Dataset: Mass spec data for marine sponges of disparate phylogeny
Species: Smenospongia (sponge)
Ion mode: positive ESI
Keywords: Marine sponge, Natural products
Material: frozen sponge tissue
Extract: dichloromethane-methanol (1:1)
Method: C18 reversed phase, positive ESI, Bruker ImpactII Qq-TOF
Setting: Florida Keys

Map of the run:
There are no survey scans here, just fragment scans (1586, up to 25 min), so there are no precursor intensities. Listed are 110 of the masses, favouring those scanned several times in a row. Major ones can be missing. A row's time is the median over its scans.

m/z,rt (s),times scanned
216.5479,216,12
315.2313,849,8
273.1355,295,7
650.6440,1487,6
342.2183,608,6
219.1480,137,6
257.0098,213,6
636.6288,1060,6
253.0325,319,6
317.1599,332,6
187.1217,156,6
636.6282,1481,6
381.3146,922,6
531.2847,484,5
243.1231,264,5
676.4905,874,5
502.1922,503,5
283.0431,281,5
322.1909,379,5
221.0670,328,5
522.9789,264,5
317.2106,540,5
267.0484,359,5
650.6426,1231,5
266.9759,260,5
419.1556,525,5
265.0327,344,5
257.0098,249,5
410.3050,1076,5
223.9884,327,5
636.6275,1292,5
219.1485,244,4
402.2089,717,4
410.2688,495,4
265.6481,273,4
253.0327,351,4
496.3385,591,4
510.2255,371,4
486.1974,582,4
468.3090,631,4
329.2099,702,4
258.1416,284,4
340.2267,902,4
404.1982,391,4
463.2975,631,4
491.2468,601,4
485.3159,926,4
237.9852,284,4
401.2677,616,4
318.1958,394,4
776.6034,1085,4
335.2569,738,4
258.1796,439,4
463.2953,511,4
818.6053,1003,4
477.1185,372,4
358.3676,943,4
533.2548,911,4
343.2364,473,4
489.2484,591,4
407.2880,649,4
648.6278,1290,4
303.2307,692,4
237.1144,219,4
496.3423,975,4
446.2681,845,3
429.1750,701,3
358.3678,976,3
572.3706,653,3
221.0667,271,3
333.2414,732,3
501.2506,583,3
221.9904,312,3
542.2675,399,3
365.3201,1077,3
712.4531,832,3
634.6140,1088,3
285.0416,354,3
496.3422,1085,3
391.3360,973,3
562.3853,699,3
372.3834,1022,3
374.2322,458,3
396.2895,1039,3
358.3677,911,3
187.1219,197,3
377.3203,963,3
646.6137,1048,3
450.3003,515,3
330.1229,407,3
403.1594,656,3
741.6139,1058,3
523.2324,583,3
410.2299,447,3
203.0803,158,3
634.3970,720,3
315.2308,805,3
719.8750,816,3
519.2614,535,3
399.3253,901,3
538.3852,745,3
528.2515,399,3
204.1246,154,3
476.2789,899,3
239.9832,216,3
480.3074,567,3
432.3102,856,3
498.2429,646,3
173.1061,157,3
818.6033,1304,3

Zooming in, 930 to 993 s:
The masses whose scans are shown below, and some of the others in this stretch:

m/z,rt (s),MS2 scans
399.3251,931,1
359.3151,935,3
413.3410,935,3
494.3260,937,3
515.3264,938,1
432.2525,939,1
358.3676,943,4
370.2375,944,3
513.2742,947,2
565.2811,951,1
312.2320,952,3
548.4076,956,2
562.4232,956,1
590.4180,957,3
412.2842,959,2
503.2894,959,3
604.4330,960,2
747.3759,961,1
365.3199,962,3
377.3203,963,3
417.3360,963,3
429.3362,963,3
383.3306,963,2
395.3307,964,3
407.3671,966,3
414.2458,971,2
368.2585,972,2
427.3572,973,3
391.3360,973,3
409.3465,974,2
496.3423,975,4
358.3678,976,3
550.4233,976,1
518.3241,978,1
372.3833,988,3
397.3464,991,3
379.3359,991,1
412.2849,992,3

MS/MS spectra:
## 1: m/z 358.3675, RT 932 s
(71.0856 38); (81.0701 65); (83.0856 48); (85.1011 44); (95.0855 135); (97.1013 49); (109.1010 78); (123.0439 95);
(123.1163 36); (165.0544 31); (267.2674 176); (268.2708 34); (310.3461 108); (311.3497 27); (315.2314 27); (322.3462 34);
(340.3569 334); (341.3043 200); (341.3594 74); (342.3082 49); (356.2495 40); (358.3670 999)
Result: Composition C22H48NO2+; not identified further. (p = 0.93).
Candidates, with the chance of each: 0.10 Butyl stearate, CCCCCCCCCCCCCCCCCC(=O)OCCCC as [M+NH4]+; 0.05 behenic-acid, CCCCCCCCCCCCCCCCCCCCCC(=O)O as [M+NH4]+; 0.03 2-amino-12,16-dimethylicosane-5,10-diol, CCCCC(C)CCCC(C)CC(O)CCCCC(O)CCC(C)N as [M+H]+; 0.82 something else
Peak assignments: 358.3670 = C22H48NO2+ (precursor); 340.3569 = C22H46NO+ (H2O lost); 322.3462 = C22H44N+ (2 H2O lost); 310.3461 = C21H44N+ (CH4O2 lost); 123.1163 = C9H15+; 109.1010 = C8H13+; 97.1013 = C7H13+; 95.0855 = C7H11+; 85.1011 = C6H13+; 83.0856 = C6H11+; 81.0701 = C6H9+; 71.0856 = C5H11+

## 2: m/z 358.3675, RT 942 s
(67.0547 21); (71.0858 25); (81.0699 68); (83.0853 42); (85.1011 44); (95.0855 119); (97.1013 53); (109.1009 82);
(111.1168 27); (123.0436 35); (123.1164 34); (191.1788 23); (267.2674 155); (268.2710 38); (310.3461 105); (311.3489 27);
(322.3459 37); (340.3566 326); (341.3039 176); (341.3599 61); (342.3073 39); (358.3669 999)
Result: Composition C22H48NO2+; not identified further. (p = 0.95).
Candidates for C22H44O2 [M+NH4]+, with the chance of each: 0.07 Butyl stearate, CCCCCCCCCCCCCCCCCC(=O)OCCCC; 0.06 behenic-acid, CCCCCCCCCCCCCCCCCCCCCC(=O)O; 0.87 something else
Peak assignments: 358.3669 = C22H48NO2+ (precursor); 340.3566 = C22H46NO+ (H2O lost); 322.3459 = C22H44N+ (2 H2O lost); 310.3461 = C21H44N+ (CH4O2 lost); 123.1164 = C9H15+; 111.1168 = C8H15+; 109.1009 = C8H13+; 97.1013 = C7H13+; 95.0855 = C7H11+; 85.1011 = C6H13+; 83.0853 = C6H11+; 81.0699 = C6H9+; 71.0858 = C5H11+; 67.0547 = C5H7+

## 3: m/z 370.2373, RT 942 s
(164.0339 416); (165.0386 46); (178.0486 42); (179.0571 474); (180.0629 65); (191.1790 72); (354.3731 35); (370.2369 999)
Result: Ion C23H32NO3+, likely [M+H]+ of C23H31NO3; structure open. (p = 0.95). Class: Benzoxazoles.
Peak assignments: 370.2369 = C23H32NO3+ (precursor); 179.0571 = C9H9NO3+•; 178.0486 = C9H8NO3+; 164.0339 = C8H6NO3+

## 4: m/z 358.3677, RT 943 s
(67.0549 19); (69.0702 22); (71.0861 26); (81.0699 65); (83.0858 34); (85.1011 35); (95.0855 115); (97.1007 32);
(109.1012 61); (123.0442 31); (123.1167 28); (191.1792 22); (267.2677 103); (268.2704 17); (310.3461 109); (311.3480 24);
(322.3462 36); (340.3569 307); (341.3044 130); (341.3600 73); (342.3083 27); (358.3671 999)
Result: Ion C22H48NO2+, likely [M+H]+ of C22H47NO2; structure open. (p = 0.95).
Peak assignments: 358.3671 = C22H48NO2+ (precursor); 340.3569 = C22H46NO+ (H2O lost); 322.3462 = C22H44N+ (2 H2O lost); 310.3461 = C21H44N+ (CH4O2 lost); 123.1167 = C9H15+; 109.1012 = C8H13+; 97.1007 = C7H13+; 95.0855 = C7H11+; 85.1011 = C6H13+; 83.0858 = C6H11+; 81.0699 = C6H9+; 71.0861 = C5H11+; 69.0702 = C5H9+; 67.0549 = C5H7+

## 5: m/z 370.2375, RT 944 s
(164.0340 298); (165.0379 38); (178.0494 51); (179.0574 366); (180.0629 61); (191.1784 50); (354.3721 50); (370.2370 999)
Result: Ion C23H32NO3+, likely [M+H]+ of C23H31NO3; structure open. (p = 0.95). Class: Benzoxazoles.
Peak assignments: 370.2370 = C23H32NO3+ (precursor); 179.0574 = C9H9NO3+•; 178.0494 = C9H8NO3+; 164.0340 = C8H6NO3+

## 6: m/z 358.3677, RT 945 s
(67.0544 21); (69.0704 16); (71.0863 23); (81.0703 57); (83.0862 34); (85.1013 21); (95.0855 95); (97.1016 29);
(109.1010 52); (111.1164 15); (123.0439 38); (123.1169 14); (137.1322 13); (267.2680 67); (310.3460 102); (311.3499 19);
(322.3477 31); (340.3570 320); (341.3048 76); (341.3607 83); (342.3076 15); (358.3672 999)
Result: Ion C22H48NO2+, likely [M+H]+ of C22H47NO2; structure open. (p = 0.97).
Peak assignments: 358.3672 = C22H48NO2+ (precursor); 340.3570 = C22H46NO+ (H2O lost); 322.3477 = C22H44N+ (2 H2O lost); 310.3460 = C21H44N+ (CH4O2 lost); 137.1322 = C10H17+; 123.1169 = C9H15+; 111.1164 = C8H15+; 109.1010 = C8H13+; 97.1016 = C7H13+; 95.0855 = C7H11+; 85.1013 = C6H13+; 83.0862 = C6H11+; 81.0703 = C6H9+; 71.0863 = C5H11+; 69.0704 = C5H9+; 67.0544 = C5H7+

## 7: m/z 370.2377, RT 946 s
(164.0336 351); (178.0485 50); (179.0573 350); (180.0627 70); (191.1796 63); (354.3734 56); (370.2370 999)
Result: Ion C23H32NO3+, likely [M+H]+ of C23H31NO3; structure open. (p = 0.95). Class: Benzoxazoles.
Peak assignments: 370.2370 = C23H32NO3+ (precursor); 179.0573 = C9H9NO3+•; 178.0485 = C9H8NO3+; 164.0336 = C8H6NO3+

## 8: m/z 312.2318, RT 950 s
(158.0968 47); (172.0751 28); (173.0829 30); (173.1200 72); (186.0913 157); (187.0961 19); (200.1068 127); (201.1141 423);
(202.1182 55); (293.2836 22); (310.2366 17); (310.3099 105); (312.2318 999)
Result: Ion C21H30NO+, likely [M+H]+ of C21H29NO; structure open. (p = 0.90).
Candidates for C21H29NO [M+H]+, with the chance of each: 0.10 Seco-pseudopteroxazole, CC(C)=CCCC(C)C1CCC(C)c2c1cc(C)c1ncoc21; 0.90 something else
Peak assignments: 312.2318 = C21H30NO+ (precursor); 201.1141 = C13H15NO+•; 200.1068 = C13H14NO+; 186.0913 = C12H12NO+; 173.1200 = C12H15N+•; 172.0751 = C11H10NO+; 158.0968 = C11H12N+

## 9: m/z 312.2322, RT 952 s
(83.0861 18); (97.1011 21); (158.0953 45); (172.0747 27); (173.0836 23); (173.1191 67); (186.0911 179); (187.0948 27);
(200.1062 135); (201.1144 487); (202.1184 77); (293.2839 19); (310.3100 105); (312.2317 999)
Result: Ion C21H30NO+, likely [M+H]+ of C21H29NO; structure open. (p = 0.90).
Candidates for C21H29NO [M+H]+, with the chance of each: 0.10 Seco-pseudopteroxazole, CC(C)=CCCC(C)C1CCC(C)c2c1cc(C)c1ncoc21; 0.90 something else
Peak assignments: 312.2317 = C21H30NO+ (precursor); 201.1144 = C13H15NO+•; 200.1062 = C13H14NO+; 186.0911 = C12H12NO+; 173.1191 = C12H15N+•; 172.0747 = C11H10NO+; 158.0953 = C11H12N+; 97.1011 = C7H13+

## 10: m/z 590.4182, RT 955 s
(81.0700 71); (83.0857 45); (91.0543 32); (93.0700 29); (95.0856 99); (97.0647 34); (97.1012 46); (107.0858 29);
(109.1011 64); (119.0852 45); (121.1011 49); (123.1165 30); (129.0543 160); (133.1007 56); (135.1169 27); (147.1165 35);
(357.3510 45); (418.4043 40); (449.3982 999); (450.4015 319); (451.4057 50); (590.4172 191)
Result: Composition C31H61NO7P+; not identified further. (p = 0.95). Class: Glycerophospholipids.
Peak assignments: 590.4172 = C31H61NO7P+ (precursor); 449.3982 = C29H53O3+; 418.4043 = C28H52NO+; 357.3510 = C26H45+; 133.1007 = C10H13+; 129.0543 = C6H9O3+; 121.1011 = C9H13+; 119.0852 = C9H11+; 109.1011 = C8H13+; 97.1012 = C7H13+; 95.0856 = C7H11+; 83.0857 = C6H11+; 81.0700 = C6H9+

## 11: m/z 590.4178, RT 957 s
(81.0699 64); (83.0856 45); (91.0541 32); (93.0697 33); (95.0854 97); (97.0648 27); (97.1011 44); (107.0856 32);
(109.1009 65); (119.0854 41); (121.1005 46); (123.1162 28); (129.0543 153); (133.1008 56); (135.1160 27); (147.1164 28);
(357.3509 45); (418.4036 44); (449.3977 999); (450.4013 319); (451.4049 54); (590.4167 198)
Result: Composition C31H61NO7P+; not identified further. (p = 0.95). Class: Glycerophospholipids.
Peak assignments: 590.4167 = C31H61NO7P+ (precursor); 449.3977 = C29H53O3+; 418.4036 = C28H52NO+; 357.3509 = C26H45+; 133.1008 = C10H13+; 129.0543 = C6H9O3+; 121.1005 = C9H13+; 119.0854 = C9H11+; 109.1009 = C8H13+; 97.1011 = C7H13+; 95.0854 = C7H11+; 83.0856 = C6H11+; 81.0699 = C6H9+

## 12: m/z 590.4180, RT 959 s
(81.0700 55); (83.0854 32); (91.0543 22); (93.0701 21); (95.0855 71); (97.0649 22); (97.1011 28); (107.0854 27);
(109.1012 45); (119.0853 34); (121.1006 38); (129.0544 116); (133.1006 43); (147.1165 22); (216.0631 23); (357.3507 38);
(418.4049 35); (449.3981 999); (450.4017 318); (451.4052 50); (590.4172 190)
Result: Composition C31H61NO7P+; not identified further. (p = 0.95). Class: Glycerophospholipids.
Peak assignments: 590.4172 = C31H61NO7P+ (precursor); 449.3981 = C29H53O3+; 133.1006 = C10H13+; 129.0544 = C6H9O3+; 109.1012 = C8H13+; 95.0855 = C7H11+; 81.0700 = C6H9+

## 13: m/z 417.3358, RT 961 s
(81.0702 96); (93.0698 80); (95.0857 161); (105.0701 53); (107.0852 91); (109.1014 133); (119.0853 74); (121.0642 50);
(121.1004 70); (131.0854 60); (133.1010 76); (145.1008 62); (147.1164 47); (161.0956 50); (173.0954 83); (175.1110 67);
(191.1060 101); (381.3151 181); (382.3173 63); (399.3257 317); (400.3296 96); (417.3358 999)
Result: Ion C27H45O3+, likely [M+H]+ of C27H44O3; structure open. (p = 0.75).
Candidates for C27H44O3 [M+H]+, with the chance of each: 0.12 3beta,26-dihydroxycholest-5-en-7-one, CC(CO)CCCC(C)C1CCC2C3C(=O)C=C4CC(O)CCC4(C)C3CCC12C; 0.04 7-keto-25-hydroxycholesterol, CC(CCCC(C)(C)O)C1CCC2C3C(=O)C=C4CC(O)CCC4(C)C3CCC12C; 0.03 CC(CCC(C)(C)O)C1CCC2C3C(=O)C=C4CC(C)(O)CCC4(C)C3CCC12C; 0.81 something else
Peak assignments: 417.3358 = C27H45O3+ (precursor); 399.3257 = C27H43O2+ (H2O lost); 381.3151 = C27H41O+ (2 H2O lost); 191.1060 = C12H15O2+; 175.1110 = C12H15O+; 173.0954 = C12H13O+; 161.0956 = C11H13O+; 147.1164 = C11H15+; 145.1008 = C11H13+; 133.1010 = C10H13+; 131.0854 = C10H11+; 121.1004 = C9H13+; 121.0642 = C8H9O+; 119.0853 = C9H11+; 109.1014 = C8H13+; 107.0852 = C8H11+; 105.0701 = C8H9+; 95.0857 = C7H11+; 93.0698 = C7H9+; 81.0702 = C6H9+

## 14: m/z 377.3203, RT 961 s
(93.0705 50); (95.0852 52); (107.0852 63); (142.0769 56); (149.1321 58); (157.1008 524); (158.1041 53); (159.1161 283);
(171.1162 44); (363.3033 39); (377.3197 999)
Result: Composition C28H41+; not identified further. (p = 0.92).
Peak assignments: 377.3197 = C28H41+ (precursor); 363.3033 = C27H39+ (CH2 lost); 171.1162 = C13H15+; 159.1161 = C12H15+; 157.1008 = C12H13+; 149.1321 = C11H17+; 142.0769 = C11H10+•; 107.0852 = C8H11+; 95.0852 = C7H11+; 93.0705 = C7H9+

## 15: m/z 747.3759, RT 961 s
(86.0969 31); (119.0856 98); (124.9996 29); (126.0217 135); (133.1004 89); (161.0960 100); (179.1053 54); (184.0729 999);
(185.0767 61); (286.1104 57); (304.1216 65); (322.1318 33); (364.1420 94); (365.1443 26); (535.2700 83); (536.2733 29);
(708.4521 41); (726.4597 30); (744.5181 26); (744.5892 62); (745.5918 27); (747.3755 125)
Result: Small ions: 133.1004 C10H13+, 119.0856 C9H11+.

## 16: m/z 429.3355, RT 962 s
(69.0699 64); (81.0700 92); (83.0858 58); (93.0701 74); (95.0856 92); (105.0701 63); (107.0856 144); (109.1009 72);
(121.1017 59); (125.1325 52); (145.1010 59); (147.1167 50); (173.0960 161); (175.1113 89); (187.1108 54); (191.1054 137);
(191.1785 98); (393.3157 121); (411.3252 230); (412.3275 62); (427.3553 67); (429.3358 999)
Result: Composition C28H45O3+; not identified further. (p = 1.00). Class: Steroids and steroid derivatives.
Peak assignments: 429.3358 = C28H45O3+ (precursor); 411.3252 = C28H43O2+ (H2O lost); 393.3157 = C28H41O+ (2 H2O lost); 191.1054 = C12H15O2+; 187.1108 = C13H15O+; 175.1113 = C12H15O+; 173.0960 = C12H13O+; 147.1167 = C11H15+; 145.1010 = C11H13+; 125.1325 = C9H17+; 121.1017 = C9H13+; 109.1009 = C8H13+; 107.0856 = C8H11+; 105.0701 = C8H9+; 95.0856 = C7H11+; 93.0701 = C7H9+; 83.0858 = C6H11+; 81.0700 = C6H9+; 69.0699 = C5H9+

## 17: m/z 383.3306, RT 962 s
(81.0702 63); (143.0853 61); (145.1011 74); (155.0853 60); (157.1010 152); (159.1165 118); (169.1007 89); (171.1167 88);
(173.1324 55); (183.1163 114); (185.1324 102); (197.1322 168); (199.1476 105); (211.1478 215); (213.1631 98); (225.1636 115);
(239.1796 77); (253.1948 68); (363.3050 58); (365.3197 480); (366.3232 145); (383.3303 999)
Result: Composition C27H43O+; not identified further. (p = 1.00).
Candidates, with the chance of each: 0.08 CC(C)CCCC(C)C1CC=C2C3=C(CCC21C)C1(C)CCC(O)CC1=CC3 as [M+H]+; 0.06 CC(C)CCCC(C)C1CCC2C3C(O)C=C4CC(O)CCC4(C)C3CC(O)C12C as [M+H-2H2O]+; 0.86 something else
Peak assignments: 383.3303 = C27H43O+ (precursor); 365.3197 = C27H41+ (H2O lost); 253.1948 = C19H25+; 239.1796 = C18H23+; 225.1636 = C17H21+; 213.1631 = C16H21+; 211.1478 = C16H19+; 199.1476 = C15H19+; 197.1322 = C15H17+; 185.1324 = C14H17+; 183.1163 = C14H15+; 173.1324 = C13H17+; 171.1167 = C13H15+; 169.1007 = C13H13+; 159.1165 = C12H15+; 157.1010 = C12H13+; 155.0853 = C12H11+; 145.1011 = C11H13+; 143.0853 = C11H11+; 81.0702 = C6H9+

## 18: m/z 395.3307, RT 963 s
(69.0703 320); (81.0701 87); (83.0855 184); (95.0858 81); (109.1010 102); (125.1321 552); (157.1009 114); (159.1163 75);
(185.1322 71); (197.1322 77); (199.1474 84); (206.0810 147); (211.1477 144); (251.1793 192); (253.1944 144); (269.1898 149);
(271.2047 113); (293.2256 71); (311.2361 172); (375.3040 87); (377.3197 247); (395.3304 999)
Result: Composition C28H43O+; not identified further. (p = 0.93). Class: Steroids and steroid derivatives.
Candidates for C28H42O [M+H]+, with the chance of each: 0.35 CC(C)C(C)C=CC(C)C1CC=C2C3=C(CCC21C)C1(C)CCC(O)CC1=CC3; 0.65 something else
Peak assignments: 395.3304 = C28H43O+ (precursor); 377.3197 = C28H41+ (H2O lost); 311.2361 = C22H31O+ (C6H12 lost); 293.2256 = C22H29+; 271.2047 = C19H27O+; 269.1898 = C19H25O+; 253.1944 = C19H25+; 251.1793 = C19H23+; 211.1477 = C16H19+; 199.1474 = C15H19+; 197.1322 = C15H17+; 185.1322 = C14H17+; 159.1163 = C12H15+; 157.1009 = C12H13+; 125.1321 = C9H17+; 109.1010 = C8H13+; 95.0858 = C7H11+; 83.0855 = C6H11+; 81.0701 = C6H9+; 69.0703 = C5H9+

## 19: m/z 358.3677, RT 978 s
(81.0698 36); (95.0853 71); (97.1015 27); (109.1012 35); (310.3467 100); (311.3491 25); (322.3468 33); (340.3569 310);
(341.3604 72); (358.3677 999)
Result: Ion C22H48NO2+, likely [M+H]+ of C22H47NO2; structure open. (p = 0.99).
Peak assignments: 358.3677 = C22H48NO2+ (precursor); 340.3569 = C22H46NO+ (H2O lost); 322.3468 = C22H44N+ (2 H2O lost); 310.3467 = C21H44N+ (CH4O2 lost); 109.1012 = C8H13+; 97.1015 = C7H13+; 95.0853 = C7H11+; 81.0698 = C6H9+

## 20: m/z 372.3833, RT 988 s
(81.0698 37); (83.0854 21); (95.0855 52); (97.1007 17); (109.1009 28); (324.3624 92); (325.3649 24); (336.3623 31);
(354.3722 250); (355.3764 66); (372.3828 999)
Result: Ion C23H50NO2+, likely [M+H]+ of C23H49NO2; structure open. (p = 0.99).
Peak assignments: 372.3828 = C23H50NO2+ (precursor); 354.3722 = C23H48NO+ (H2O lost); 336.3623 = C23H46N+ (2 H2O lost); 324.3624 = C22H46N+ (CH4O2 lost); 109.1009 = C8H13+; 97.1007 = C7H13+; 95.0855 = C7H11+; 83.0854 = C6H11+; 81.0698 = C6H9+

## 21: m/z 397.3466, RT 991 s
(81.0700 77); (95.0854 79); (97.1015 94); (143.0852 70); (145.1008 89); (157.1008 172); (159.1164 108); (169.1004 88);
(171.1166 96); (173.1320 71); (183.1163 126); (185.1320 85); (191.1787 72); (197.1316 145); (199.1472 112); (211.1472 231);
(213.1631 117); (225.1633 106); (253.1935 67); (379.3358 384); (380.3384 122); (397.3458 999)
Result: Composition C28H45O+; not identified further. (p = 1.00).
Peak assignments: 397.3458 = C28H45O+ (precursor); 379.3358 = C28H43+ (H2O lost); 253.1935 = C19H25+; 225.1633 = C17H21+; 213.1631 = C16H21+; 211.1472 = C16H19+; 199.1472 = C15H19+; 197.1316 = C15H17+; 185.1320 = C14H17+; 183.1163 = C14H15+; 173.1320 = C13H17+; 171.1166 = C13H15+; 169.1004 = C13H13+; 159.1164 = C12H15+; 157.1008 = C12H13+; 145.1008 = C11H13+; 143.0852 = C11H11+; 97.1015 = C7H13+; 95.0854 = C7H11+; 81.0700 = C6H9+

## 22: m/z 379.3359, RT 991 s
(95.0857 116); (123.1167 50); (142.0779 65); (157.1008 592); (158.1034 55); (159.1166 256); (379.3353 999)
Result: Ion formula probably C28H43+. (p = 0.77).
Peak assignments: 379.3353 = C28H43+ (precursor); 159.1166 = C12H15+; 157.1008 = C12H13+; 142.0779 = C11H10+•; 123.1167 = C9H15+; 95.0857 = C7H11+

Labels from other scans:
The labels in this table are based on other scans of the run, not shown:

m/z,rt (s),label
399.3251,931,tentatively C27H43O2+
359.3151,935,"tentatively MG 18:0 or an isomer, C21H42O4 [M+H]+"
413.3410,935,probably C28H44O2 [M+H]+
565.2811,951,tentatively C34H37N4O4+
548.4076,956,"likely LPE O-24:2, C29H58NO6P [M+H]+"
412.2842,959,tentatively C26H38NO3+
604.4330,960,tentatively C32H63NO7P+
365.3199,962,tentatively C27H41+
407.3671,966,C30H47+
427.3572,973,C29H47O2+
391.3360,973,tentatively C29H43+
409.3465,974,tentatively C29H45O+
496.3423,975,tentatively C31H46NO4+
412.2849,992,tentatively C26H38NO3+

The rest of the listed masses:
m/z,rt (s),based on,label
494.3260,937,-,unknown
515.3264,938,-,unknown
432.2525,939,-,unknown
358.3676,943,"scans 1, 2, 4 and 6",probably C22H47NO2 [M+H]+
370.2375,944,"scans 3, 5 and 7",probably C23H31NO3 [M+H]+
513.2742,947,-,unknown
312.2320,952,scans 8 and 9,probably C21H29NO [M+H]+
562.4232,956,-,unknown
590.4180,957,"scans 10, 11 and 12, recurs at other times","C31H61NO7P+ (perhaps background, or a peak's tail)"
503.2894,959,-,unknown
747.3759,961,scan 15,unknown
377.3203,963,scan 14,C28H41+
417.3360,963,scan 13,probably C27H44O3 [M+H]+
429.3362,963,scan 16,C28H45O3+
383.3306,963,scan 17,C27H43O+
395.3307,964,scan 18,C28H43O+
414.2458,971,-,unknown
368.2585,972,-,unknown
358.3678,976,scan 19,probably C22H47NO2 [M+H]+
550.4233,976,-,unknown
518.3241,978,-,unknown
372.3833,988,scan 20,probably C23H49NO2 [M+H]+
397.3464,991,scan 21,C28H45O+
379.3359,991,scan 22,tentatively C28H43+